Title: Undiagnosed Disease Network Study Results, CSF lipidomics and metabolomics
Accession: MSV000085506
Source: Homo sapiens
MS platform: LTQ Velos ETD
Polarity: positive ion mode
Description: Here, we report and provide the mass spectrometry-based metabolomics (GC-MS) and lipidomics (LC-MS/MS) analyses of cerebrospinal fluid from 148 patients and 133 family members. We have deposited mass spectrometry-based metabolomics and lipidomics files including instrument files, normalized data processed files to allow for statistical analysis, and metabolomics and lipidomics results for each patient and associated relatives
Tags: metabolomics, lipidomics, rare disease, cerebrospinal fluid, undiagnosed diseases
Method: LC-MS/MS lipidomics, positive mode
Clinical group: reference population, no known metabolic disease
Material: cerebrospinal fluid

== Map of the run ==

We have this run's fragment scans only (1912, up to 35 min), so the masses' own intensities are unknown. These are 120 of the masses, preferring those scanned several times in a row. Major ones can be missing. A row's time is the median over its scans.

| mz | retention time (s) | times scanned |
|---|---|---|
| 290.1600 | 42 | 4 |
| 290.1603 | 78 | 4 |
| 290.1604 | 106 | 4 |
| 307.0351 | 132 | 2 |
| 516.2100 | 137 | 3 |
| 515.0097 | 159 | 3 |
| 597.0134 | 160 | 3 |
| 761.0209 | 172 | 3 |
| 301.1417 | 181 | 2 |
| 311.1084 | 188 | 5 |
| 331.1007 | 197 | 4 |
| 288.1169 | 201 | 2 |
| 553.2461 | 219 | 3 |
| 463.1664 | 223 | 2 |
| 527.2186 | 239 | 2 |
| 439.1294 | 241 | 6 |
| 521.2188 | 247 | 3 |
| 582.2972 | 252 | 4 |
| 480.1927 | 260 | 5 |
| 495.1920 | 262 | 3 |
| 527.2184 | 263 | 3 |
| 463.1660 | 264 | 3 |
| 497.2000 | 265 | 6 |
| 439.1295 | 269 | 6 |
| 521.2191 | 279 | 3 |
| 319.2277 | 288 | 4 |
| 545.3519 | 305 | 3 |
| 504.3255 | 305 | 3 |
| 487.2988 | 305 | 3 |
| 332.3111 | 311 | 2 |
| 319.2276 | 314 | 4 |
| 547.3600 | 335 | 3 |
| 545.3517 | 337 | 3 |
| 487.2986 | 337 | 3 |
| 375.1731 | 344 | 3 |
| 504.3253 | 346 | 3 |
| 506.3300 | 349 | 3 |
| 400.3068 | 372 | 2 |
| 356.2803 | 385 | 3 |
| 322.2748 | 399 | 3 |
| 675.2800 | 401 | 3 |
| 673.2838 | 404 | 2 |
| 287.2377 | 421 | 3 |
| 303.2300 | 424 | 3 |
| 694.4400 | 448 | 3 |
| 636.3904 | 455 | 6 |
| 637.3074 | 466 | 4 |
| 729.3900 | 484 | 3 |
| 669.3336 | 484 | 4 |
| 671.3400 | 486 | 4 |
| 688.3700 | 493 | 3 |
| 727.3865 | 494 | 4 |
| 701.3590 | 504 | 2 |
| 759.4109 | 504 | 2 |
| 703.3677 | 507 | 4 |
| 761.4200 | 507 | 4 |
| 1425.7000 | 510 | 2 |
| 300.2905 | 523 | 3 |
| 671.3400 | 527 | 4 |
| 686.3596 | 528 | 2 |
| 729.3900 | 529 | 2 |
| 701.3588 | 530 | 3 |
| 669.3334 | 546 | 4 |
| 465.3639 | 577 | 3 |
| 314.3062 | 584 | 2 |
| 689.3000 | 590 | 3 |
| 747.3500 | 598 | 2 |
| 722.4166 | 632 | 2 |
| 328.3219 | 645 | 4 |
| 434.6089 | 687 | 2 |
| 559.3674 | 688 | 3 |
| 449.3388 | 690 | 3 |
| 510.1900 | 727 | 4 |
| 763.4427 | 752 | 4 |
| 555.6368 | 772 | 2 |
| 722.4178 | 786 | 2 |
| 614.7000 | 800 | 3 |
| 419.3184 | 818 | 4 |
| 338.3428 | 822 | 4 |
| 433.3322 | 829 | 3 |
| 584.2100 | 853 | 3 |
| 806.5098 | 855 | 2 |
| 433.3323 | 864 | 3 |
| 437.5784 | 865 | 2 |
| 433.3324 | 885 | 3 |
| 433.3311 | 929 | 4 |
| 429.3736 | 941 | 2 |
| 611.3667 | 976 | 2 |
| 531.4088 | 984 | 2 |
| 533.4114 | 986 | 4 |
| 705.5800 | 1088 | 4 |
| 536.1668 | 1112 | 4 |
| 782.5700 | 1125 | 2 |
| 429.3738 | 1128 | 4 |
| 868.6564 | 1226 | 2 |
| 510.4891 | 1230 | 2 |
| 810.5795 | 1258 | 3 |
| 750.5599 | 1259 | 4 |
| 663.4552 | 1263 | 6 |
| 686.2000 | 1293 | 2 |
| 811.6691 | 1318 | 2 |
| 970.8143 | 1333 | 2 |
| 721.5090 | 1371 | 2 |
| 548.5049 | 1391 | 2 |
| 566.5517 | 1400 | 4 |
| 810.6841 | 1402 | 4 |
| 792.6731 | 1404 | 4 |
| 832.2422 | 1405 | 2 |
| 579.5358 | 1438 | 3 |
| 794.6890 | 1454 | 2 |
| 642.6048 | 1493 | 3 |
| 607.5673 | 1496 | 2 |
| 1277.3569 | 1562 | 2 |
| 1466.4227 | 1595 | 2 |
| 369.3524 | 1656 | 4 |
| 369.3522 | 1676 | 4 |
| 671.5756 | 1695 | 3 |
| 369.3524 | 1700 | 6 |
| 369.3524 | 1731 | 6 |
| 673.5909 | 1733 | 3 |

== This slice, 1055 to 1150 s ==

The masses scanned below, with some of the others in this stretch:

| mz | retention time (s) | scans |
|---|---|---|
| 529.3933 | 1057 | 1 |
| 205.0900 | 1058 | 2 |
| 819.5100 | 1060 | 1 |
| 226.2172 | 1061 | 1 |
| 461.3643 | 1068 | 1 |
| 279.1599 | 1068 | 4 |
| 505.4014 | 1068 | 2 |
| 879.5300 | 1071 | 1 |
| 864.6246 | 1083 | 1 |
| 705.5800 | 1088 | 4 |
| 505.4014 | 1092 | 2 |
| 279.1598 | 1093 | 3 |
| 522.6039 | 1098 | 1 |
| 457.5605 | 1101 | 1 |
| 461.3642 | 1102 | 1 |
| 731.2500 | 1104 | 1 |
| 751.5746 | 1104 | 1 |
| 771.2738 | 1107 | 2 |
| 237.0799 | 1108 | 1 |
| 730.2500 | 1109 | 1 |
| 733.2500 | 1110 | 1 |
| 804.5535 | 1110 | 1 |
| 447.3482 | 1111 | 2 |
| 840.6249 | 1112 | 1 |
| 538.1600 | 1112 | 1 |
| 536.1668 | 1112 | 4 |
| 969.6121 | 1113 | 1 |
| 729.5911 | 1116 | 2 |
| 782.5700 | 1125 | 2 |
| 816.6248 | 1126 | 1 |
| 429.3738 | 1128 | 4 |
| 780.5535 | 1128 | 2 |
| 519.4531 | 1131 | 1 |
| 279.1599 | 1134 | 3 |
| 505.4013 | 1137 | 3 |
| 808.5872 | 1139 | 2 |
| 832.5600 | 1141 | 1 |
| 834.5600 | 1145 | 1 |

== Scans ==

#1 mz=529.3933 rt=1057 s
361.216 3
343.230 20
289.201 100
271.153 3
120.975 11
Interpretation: Formula candidates: C30H57O5S+, score 0.84. If right, neutral C30H56O5S, [M+H]+. If C30H57O5S+: assigned product ions: 343.230 C19H35O3S+, 289.201 C15H29O5+. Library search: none.

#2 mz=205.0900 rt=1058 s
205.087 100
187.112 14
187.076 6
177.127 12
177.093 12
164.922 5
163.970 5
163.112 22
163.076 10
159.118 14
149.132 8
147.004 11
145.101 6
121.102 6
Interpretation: Formula: undetermined. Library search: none.

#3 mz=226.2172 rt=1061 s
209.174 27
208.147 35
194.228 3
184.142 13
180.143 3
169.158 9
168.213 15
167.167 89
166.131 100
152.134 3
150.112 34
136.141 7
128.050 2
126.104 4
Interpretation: Best ion formula, uncertain: C14H28NO+. This scan alone may not settle the call.

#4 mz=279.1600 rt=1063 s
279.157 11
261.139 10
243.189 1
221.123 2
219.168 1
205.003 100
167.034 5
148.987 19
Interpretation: Composition C16H23O4+; not identified further. This scan alone may not settle the call. Much of the strong signal is not assigned to this ion.

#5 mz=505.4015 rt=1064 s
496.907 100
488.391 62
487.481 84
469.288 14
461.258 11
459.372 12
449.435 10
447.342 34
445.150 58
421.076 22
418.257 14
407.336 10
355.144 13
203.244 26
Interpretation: Best ion formula, uncertain: C30H53N2O4+. This scan alone may not settle the call. Much of the strong signal is not assigned to this ion.

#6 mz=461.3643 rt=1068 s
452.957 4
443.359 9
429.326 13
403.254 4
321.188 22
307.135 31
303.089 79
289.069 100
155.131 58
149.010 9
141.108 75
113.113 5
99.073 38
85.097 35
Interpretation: Best ion formula, uncertain: C29H49O4+. This scan alone may not settle the call. Much of the strong signal is not assigned to this ion.

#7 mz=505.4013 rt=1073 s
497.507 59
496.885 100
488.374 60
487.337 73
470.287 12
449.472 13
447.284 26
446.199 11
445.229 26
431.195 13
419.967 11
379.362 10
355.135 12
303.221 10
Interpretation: Best ion formula, uncertain: C30H53N2O4+.

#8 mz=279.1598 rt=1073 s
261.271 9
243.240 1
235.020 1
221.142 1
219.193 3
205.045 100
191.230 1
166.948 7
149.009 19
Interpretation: Composition C16H23O4+; not identified further. This scan alone may not settle the call. Much of the strong signal is not assigned to this ion.

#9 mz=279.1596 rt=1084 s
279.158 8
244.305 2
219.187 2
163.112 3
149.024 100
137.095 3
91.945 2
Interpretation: [M+H]+ of C16H22O4; a weak lead is Dibutyl phthalate, CCCCOC(=O)c1ccccc1C(=O)OCCCC or something close to it. Class: Benzene and substituted derivatives.
Annotated peaks: 149.024: C8H5O3+; 279.158: precursor

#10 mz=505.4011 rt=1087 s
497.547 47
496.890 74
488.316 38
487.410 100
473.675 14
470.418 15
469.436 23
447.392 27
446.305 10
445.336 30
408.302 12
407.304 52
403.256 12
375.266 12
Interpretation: Best ion formula, uncertain: C30H53N2O4+. This scan alone may not settle the call.

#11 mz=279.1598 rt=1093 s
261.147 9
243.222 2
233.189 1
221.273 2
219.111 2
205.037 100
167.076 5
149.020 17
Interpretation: Best ion formula, uncertain: C16H23O4+. Much of the strong signal is not assigned to this ion.

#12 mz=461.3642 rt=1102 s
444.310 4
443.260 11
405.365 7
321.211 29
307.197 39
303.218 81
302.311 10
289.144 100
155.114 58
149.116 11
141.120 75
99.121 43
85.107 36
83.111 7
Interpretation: Composition C29H49O4+; not identified further. This scan alone may not settle the call. Much of the strong signal is not assigned to this ion.

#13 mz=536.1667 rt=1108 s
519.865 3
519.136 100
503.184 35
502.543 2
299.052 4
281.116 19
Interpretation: Likely siloxane background ion. This scan alone may not settle the call.

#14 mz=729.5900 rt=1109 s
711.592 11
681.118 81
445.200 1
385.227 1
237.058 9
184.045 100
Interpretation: Best ion formula, uncertain: C41H82N2O6P+. This scan alone may not settle the call.

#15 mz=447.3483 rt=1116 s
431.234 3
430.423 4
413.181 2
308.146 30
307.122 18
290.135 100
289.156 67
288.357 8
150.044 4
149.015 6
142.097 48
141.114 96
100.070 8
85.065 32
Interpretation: Best ion formula, uncertain: C28H47O4+. This scan alone may not settle the call. Much of the strong signal is not assigned to this ion.

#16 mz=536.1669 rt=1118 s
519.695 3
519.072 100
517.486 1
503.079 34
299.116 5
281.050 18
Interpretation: Likely siloxane background ion. This scan alone may not settle the call.

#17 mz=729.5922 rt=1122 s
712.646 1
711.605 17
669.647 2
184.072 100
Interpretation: Composition C41H82N2O6P+; not identified further. This scan alone may not settle the call.

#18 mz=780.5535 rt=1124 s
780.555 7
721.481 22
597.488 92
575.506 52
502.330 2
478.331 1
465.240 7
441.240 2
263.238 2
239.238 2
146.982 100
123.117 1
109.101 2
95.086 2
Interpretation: Likely formula C42H80NO8P ([M+Na]+, ion C42H80NNaO8P+).
Annotated peaks: 146.982: C2H5NaO4P+; 465.240: C23H39NaO6P+; 575.506: C37H67O4+; 721.481: C39H71NaO8P+ (loss of C3H9N); 780.555: precursor

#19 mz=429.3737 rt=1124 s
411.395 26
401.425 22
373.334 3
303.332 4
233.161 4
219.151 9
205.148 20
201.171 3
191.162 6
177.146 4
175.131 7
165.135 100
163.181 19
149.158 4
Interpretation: Composition C29H49O2+; not identified further. This scan alone may not settle the call. Much of the strong signal is not assigned to this ion.

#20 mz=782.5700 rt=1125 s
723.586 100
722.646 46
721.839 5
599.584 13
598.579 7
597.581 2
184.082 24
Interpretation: Best ion formula, uncertain: C44H81NO8P+. Much of the strong signal is not assigned to this ion.

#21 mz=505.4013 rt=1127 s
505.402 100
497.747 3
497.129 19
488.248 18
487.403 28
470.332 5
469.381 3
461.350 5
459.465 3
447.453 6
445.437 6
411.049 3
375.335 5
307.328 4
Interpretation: Best ion formula, uncertain: C30H53N2O4+. This scan alone may not settle the call.

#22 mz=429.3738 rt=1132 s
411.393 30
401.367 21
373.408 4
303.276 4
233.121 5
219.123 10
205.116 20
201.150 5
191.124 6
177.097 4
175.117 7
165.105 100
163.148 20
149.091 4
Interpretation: Composition C29H49O2+; not identified further. This scan alone may not settle the call. Much of the strong signal is not assigned to this ion.

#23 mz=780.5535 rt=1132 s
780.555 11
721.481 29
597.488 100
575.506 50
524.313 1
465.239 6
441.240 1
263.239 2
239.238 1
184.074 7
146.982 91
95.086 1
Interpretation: Likely formula C42H80NO8P ([M+Na]+, ion C42H80NNaO8P+). Class: Glycerophospholipids.
Annotated peaks: 146.982: C2H5NaO4P+; 465.239: C23H39NaO6P+; 575.506: C37H67O4+; 721.481: C39H71NaO8P+ (loss of C3H9N); 780.555: precursor

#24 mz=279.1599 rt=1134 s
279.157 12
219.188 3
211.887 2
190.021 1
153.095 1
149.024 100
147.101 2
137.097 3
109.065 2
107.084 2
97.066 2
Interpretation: [M+H]+ of C16H22O4; a weak lead is Dibutyl phthalate, CCCCOC(=O)c1ccccc1C(=O)OCCCC or something close to it. Class: Benzene and substituted derivatives.
Annotated peaks: 149.024: C8H5O3+; 279.157: precursor

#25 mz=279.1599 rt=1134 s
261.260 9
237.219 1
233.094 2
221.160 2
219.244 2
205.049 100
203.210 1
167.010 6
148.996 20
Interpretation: Composition C16H23O4+; not identified further. This scan alone may not settle the call. Much of the strong signal is not assigned to this ion.

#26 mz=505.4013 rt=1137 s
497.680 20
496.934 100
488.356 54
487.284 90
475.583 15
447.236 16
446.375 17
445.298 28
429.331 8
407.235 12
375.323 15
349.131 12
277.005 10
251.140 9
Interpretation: Best ion formula, uncertain: C30H53N2O4+. This scan alone may not settle the call.

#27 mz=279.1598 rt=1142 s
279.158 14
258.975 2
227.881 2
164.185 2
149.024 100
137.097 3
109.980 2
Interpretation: [M+H]+ of C16H22O4; a weak lead is Dibutyl phthalate, CCCCOC(=O)c1ccccc1C(=O)OCCCC or something close to it.
Annotated peaks: 149.024: C8H5O3+; 279.158: precursor

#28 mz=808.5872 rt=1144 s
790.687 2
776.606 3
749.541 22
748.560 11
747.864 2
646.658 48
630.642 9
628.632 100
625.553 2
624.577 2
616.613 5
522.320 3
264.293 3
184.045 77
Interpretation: Composition C46H83NO8P+; not identified further. This scan alone may not settle the call. Much of the strong signal is not assigned to this ion.

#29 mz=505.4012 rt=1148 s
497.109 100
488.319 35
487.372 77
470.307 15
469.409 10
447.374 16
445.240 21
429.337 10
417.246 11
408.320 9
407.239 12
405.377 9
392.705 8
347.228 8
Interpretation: Best ion formula, uncertain: C30H53N2O4+. This scan alone may not settle the call.

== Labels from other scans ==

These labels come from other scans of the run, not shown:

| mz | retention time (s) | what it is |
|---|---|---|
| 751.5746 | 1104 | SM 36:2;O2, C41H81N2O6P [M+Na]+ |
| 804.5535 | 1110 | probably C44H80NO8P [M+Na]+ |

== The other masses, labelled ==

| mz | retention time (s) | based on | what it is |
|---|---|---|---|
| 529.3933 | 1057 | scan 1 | unknown |
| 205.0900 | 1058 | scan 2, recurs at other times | unknown (perhaps background, or a peak's tail) |
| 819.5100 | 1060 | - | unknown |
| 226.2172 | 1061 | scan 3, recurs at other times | tentatively C14H28NO+ (perhaps background, or a peak's tail) |
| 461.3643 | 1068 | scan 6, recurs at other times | tentatively C29H49O4+ (the spectrum may be mixed) (perhaps background, or a peak's tail) |
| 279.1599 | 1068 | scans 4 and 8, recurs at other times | probably C16H23O4+ (the spectrum may be mixed) (perhaps background, or a peak's tail) |
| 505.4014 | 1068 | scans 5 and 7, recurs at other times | tentatively C30H53N2O4+ (the spectrum may be mixed) (perhaps background, or a peak's tail) |
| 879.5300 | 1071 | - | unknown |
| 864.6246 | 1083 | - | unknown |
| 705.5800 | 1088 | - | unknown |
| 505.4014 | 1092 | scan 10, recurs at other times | tentatively C30H53N2O4+ (perhaps background, or a peak's tail) |
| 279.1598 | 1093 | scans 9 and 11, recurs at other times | tentatively Dibutyl phthalate or an isomer, C16H22O4 [M+H]+, usually a lab contaminant (perhaps background, or a peak's tail) |
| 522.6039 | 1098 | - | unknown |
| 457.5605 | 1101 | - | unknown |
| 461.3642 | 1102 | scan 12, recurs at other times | probably C29H49O4+ (the spectrum may be mixed) (perhaps background, or a peak's tail) |
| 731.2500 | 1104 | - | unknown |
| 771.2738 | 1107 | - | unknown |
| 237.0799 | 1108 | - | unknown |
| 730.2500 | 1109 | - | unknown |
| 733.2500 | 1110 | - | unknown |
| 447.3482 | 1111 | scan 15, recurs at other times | tentatively C28H47O4+ (the spectrum may be mixed) (perhaps background, or a peak's tail) |
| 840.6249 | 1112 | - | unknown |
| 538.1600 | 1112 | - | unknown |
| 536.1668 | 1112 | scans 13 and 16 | probably a siloxane background ion |
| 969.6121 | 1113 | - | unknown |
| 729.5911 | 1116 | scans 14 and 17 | tentatively C41H82N2O6P+ |
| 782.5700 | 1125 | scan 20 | tentatively C44H81NO8P+ (the spectrum may be mixed) |
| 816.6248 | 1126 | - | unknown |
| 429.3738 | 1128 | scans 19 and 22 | probably C29H49O2+ (the spectrum may be mixed) |
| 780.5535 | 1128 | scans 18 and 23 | probably C42H80NO8P [M+Na]+ |
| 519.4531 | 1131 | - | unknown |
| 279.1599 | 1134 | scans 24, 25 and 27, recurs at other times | tentatively Dibutyl phthalate or an isomer, C16H22O4 [M+H]+, usually a lab contaminant (perhaps background, or a peak's tail) |
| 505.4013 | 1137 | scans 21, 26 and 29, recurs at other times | tentatively C30H53N2O4+ (perhaps background, or a peak's tail) |
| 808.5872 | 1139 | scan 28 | probably C46H83NO8P+ (the spectrum may be mixed) |
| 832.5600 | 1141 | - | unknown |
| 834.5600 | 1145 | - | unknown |